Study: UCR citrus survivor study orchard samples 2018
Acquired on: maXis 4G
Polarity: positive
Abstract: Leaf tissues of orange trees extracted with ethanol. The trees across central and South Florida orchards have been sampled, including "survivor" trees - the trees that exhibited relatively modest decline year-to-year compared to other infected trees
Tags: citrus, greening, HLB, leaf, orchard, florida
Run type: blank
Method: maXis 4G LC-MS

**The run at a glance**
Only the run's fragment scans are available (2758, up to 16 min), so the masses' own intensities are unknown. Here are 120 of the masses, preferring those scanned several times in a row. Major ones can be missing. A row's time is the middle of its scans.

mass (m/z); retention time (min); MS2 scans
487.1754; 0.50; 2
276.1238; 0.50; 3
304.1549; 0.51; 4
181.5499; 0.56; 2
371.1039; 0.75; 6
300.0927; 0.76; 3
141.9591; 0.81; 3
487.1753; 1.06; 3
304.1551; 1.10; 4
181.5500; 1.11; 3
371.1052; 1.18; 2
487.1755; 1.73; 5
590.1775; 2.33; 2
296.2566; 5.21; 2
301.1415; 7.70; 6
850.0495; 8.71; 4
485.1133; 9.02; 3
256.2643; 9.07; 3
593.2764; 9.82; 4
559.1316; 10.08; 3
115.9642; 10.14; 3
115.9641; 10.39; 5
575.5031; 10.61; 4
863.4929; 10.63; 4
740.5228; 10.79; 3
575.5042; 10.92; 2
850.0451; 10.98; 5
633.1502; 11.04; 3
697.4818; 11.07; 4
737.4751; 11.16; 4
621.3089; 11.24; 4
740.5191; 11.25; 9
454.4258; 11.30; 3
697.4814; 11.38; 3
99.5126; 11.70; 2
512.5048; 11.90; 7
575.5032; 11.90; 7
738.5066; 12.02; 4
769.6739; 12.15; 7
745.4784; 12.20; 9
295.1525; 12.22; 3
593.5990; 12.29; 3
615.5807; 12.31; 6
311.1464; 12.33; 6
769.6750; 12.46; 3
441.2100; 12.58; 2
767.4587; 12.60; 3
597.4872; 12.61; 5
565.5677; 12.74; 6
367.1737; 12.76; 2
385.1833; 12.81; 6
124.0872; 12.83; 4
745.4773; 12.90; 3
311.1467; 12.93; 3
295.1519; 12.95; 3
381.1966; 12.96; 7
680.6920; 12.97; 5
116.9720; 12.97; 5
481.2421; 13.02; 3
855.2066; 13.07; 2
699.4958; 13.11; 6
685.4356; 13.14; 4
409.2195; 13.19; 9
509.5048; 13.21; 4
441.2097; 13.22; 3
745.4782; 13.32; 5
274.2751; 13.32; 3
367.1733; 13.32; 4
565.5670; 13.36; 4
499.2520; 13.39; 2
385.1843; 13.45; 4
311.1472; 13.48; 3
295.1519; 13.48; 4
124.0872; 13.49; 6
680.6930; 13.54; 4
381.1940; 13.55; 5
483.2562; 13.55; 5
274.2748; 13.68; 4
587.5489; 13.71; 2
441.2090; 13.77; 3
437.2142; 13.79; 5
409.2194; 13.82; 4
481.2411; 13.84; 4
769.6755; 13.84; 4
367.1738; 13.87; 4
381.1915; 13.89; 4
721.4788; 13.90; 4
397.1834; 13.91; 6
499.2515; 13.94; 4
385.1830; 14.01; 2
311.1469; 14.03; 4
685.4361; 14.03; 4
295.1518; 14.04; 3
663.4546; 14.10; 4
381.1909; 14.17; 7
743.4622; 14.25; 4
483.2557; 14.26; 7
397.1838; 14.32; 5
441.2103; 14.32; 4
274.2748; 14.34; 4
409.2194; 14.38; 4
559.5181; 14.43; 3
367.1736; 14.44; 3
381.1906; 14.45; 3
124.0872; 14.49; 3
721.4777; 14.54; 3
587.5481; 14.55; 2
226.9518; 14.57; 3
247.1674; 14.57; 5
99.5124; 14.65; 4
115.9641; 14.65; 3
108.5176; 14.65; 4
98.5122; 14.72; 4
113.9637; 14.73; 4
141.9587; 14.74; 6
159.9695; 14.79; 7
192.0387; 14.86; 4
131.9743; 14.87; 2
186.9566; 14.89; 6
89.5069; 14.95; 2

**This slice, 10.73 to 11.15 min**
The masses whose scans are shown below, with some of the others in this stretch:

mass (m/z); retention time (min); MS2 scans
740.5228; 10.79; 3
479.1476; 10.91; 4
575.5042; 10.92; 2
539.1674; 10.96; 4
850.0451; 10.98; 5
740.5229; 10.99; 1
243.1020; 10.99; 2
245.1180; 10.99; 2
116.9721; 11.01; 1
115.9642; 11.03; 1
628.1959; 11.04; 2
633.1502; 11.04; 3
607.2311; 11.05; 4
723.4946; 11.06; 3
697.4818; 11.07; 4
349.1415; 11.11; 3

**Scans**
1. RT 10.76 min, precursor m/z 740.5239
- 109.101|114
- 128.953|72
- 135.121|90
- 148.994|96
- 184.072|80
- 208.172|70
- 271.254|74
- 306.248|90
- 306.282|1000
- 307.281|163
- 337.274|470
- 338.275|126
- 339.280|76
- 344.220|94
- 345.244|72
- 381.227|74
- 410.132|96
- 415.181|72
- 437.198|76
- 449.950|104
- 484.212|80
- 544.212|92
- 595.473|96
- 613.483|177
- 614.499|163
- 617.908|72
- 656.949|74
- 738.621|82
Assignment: Ion formula C41H75NO8P+; adduct and structure open.

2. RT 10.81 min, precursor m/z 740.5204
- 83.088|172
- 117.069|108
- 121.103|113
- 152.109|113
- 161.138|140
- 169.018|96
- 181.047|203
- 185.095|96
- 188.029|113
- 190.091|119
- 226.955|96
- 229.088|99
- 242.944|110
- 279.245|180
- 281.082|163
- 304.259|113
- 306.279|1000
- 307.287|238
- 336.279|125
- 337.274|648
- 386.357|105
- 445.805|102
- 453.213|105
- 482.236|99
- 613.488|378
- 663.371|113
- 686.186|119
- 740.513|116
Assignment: Ion formula probably C41H75NO8P+. Likely class: Glycerophospholipids.
Annotated peaks: 117.069 C9H9+; 185.095 C13H13O+; 281.082 C17H13O4+; 306.279 C20H36NO+; 337.274 C21H37O3+; 740.513 precursor

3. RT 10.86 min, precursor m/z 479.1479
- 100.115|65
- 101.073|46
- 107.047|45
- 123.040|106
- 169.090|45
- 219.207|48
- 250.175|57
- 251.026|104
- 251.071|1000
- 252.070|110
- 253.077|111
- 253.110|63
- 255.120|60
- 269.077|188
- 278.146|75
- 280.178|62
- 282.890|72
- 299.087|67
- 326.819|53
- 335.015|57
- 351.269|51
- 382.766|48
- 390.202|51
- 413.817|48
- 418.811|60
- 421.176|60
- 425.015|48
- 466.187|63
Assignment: Ion formula C28H24NaO6+; adduct and structure open. This scan alone may not settle the call.
Annotated peaks: 107.047 C5H8NaO+; 251.071 C16H11O3+; 269.077 C14H14NaO4+

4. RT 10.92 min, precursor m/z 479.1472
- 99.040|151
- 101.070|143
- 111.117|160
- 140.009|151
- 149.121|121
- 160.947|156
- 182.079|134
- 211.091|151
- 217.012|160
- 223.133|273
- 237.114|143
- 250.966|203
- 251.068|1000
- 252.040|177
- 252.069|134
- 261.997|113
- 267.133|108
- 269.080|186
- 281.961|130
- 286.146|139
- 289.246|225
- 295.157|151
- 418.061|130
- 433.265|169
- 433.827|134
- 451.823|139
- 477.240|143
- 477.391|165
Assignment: Ion formula C28H24NaO6+; adduct and structure open. This scan alone may not settle the call.

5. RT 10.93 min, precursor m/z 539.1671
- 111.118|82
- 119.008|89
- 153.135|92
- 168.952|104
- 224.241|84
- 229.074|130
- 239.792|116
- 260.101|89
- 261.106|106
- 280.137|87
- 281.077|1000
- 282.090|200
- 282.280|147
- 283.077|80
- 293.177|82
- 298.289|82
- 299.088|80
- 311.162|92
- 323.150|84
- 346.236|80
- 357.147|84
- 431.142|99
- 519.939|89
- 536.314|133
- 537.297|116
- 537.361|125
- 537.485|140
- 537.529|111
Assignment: Ion formula C30H28NaO8+; adduct and structure open. This scan alone may not settle the call. Much of the strong signal is not assigned to this ion.

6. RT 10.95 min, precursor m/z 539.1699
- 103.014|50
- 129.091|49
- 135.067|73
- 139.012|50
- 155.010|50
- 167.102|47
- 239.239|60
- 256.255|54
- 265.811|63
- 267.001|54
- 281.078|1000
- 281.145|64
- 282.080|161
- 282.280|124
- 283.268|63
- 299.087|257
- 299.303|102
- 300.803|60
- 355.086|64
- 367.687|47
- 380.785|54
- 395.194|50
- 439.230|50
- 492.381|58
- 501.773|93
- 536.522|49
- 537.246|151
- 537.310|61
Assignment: Ion formula probably C30H28NaO8+. This scan alone may not settle the call.
Annotated peaks: 129.091 C7H13O2+; 281.078 C15H14NaO4+

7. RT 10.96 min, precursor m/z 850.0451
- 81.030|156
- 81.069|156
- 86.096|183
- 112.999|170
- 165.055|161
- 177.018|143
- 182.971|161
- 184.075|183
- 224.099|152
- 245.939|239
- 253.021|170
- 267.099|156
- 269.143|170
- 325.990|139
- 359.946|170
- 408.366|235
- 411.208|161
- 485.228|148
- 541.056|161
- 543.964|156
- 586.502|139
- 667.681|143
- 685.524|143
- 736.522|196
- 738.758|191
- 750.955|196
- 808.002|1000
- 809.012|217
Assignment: Low-mass fragments fit 86.096 C5H12N+, 81.069 C6H9+.

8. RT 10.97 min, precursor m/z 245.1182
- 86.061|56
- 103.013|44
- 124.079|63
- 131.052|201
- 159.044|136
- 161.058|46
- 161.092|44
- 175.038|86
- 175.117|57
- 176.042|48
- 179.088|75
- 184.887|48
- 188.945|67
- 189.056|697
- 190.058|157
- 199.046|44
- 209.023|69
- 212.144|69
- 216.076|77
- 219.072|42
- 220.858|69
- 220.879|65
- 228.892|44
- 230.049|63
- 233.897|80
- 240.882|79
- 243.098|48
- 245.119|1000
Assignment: Losses from the precursor: C4H8 to 189.056.

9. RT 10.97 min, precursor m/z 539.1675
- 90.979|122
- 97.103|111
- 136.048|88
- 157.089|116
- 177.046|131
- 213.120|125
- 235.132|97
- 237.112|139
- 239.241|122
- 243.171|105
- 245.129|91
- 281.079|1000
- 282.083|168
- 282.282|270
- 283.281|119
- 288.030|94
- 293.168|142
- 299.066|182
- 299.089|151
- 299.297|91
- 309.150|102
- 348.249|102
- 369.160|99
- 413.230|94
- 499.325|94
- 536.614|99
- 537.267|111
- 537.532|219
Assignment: Ion formula probably C30H28NaO8+.

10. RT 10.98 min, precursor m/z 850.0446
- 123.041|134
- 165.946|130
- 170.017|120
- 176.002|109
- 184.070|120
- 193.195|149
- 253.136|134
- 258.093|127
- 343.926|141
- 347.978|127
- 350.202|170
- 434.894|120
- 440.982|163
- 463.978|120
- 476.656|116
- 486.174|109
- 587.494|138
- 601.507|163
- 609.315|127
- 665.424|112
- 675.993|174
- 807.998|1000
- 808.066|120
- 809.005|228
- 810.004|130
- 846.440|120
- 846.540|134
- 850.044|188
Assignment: Losses from the precursor: C3H6 to 807.998.

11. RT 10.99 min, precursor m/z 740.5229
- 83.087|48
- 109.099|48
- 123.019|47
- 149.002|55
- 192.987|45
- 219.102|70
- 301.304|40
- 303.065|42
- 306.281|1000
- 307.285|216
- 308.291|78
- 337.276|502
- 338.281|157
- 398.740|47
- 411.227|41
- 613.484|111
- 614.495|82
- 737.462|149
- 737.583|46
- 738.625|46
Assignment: Ion formula C41H75NO8P+; adduct and structure open.

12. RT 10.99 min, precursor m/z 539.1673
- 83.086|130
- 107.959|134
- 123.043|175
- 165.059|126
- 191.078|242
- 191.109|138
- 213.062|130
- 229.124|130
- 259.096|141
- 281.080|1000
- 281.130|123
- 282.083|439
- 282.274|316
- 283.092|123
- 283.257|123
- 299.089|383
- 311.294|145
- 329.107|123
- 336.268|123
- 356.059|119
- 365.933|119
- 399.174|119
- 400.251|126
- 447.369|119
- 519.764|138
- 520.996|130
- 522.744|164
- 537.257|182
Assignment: Ion formula probably C30H28NaO8+. Much of the strong signal is not assigned to this ion.

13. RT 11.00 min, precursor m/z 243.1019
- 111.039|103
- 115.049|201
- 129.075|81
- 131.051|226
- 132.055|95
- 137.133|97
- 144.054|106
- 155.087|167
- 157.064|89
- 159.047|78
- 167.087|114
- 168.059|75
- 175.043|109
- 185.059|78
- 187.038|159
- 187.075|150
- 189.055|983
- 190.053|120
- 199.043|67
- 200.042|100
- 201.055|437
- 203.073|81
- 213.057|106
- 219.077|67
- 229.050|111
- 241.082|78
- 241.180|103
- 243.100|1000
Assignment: Losses from the precursor: C3H6 to 201.055, C4H8 to 187.038. Candidate ion formulas, none certain: C15H15O3+, score 0.61. If C15H15O3+: fragments: 201.055 C12H9O3+, 189.055 C11H9O3+, 187.075 C12H11O2+, 187.038 C11H7O3+, 185.059 C12H9O2+, 157.064 C11H9O+. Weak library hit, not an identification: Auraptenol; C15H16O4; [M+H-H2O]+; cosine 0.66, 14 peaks.

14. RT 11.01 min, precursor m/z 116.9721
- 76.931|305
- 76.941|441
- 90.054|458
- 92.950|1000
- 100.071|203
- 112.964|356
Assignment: Reads as inorganic or metal-containing ion.

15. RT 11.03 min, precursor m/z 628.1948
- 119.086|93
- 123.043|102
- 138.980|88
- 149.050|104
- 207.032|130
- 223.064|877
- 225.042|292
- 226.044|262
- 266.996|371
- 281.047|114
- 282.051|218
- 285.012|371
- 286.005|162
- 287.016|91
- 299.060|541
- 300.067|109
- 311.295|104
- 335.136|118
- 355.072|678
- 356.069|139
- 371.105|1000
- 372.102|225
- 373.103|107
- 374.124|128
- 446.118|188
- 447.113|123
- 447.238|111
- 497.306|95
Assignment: Reads as siloxane background ion.

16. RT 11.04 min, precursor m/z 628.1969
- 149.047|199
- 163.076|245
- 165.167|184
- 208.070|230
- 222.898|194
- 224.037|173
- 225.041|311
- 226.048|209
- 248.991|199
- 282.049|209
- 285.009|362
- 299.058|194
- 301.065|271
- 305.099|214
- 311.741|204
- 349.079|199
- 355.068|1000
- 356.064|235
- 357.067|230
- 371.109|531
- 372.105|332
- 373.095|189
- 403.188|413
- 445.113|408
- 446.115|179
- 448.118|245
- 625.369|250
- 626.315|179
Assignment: Reads as siloxane background ion. This scan alone may not settle the call.

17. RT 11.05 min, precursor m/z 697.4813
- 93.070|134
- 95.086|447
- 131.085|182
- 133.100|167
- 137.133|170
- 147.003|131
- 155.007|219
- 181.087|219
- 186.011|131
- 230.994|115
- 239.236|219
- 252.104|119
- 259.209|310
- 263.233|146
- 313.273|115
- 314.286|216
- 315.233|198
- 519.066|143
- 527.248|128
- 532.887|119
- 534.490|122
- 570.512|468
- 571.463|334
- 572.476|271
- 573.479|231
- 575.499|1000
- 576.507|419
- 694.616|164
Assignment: Ion formula C39H70O8P+; adduct and structure open. This scan alone may not settle the call.

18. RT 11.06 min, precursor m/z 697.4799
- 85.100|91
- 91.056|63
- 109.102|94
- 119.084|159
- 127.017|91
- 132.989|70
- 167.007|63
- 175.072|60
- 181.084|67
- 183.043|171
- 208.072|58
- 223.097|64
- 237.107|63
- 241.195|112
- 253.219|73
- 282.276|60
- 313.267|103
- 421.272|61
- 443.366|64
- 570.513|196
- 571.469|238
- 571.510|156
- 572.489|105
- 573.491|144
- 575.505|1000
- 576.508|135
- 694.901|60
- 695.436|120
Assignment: Ion C39H70O8P+, likely [M+H]+ of C39H69O8P; structure open. This scan alone may not settle the call.
Structure candidates for C39H69O8P [M+H]+, most likely first: CCC=CCC=CCC=CCCCCCCCC(=O)OC(COC(=O)CCCCCCCC=CCCCCCC)COP(=O)(O)OCC 0.11; CCC=CCC=CCC=CCCCCCCCCCC(=O)OC(COC(=O)CCCCCCCC=CCCCC)COP(=O)(O)OCC 0.09; CCC=CCC=CCC=CCCCCCC(=O)OC(COC(=O)CCCCCCCC=CCCCCCCCC)COP(=O)(O)OCC 0.07; CCC=CCC=CCC=CCC=CCCCCC(=O)OC(COC(=O)CCCCCCCCCCCCCCC)COP(=O)(O)OCC 0.06; CCC=CCC=CCC=CCC=CCCCCCCCCC(=O)OC(COC(=O)CCCCCCCCCCC)COP(=O)(O)OCC 0.05; something else 0.62
Annotated peaks: 85.100 C6H13+; 109.102 C8H13+; 183.043 C12H7O2+; 223.097 C12H15O4+; 241.195 C18H25+; 421.272 C21H42O6P+; 443.366 C26H52O3P+; 571.469 C37H63O4+; 571.510 C38H67O3+; 575.505 C37H67O4+

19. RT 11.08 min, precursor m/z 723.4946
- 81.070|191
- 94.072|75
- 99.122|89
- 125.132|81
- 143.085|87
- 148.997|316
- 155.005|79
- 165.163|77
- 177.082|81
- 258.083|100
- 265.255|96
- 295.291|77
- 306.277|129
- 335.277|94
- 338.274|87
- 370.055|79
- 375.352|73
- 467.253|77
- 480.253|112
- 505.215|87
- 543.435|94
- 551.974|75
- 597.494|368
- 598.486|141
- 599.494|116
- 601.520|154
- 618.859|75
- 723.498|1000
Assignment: Ion formula probably C41H72O8P+. This scan alone may not settle the call.

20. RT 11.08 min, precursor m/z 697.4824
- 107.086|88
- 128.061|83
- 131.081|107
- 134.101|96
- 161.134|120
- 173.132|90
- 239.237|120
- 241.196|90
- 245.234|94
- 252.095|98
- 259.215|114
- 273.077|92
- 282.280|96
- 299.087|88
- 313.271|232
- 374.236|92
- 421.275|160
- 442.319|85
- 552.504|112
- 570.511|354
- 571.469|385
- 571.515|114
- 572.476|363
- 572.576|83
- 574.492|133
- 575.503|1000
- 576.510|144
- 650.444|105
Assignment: Ion formula C39H70O8P+; adduct and structure open. This scan alone may not settle the call.

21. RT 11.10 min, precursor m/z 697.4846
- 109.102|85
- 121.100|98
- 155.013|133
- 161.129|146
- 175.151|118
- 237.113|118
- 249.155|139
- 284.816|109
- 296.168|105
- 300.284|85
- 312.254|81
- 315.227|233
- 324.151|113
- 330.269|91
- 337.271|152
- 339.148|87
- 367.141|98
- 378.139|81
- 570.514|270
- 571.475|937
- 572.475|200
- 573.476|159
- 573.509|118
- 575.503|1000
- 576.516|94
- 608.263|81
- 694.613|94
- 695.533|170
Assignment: Ion formula probably C39H70O8P+. This scan alone may not settle the call.

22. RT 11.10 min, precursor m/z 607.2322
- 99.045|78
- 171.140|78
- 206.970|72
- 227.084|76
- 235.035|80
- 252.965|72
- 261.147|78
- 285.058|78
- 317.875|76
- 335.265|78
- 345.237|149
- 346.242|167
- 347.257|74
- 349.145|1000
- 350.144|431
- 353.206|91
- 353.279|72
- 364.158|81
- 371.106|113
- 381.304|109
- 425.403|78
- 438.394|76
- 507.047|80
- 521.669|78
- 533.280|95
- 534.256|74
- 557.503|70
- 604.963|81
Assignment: Candidate ion formulas, none certain: C29H39N2O10S+, score 0.09.

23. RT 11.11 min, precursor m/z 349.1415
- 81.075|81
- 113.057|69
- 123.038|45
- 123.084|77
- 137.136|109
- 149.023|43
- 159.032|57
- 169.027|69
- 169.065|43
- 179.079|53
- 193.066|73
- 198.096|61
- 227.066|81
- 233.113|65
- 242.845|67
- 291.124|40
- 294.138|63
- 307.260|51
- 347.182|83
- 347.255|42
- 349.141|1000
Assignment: Ion formula C20H22NaO4+; adduct and structure open. Another ion of the same compound would help confirm this.

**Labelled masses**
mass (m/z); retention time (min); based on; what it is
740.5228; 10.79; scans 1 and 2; probably C41H75NO8P+
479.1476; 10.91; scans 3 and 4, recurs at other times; probably C28H24NaO6+ (perhaps background, or a peak's tail)
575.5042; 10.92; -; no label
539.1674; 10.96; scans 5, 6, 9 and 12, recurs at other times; probably C30H28NaO8+ (the spectrum may be mixed) (perhaps background, or a peak's tail)
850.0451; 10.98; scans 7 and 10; no label
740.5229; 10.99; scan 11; probably C41H75NO8P+
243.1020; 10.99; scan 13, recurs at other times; no label (perhaps background, or a peak's tail)
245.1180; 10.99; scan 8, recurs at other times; no label (perhaps background, or a peak's tail)
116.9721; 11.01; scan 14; probably an inorganic or metal-containing ion
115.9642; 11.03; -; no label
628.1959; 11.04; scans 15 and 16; probably a siloxane background ion
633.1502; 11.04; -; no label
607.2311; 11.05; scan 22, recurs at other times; no label (perhaps background, or a peak's tail)
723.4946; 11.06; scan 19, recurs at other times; tentatively C41H72O8P+ (perhaps background, or a peak's tail)
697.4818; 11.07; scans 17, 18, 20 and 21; probably C39H69O8P [M+H]+
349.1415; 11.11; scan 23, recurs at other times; probably C20H22NaO4+ (perhaps background, or a peak's tail)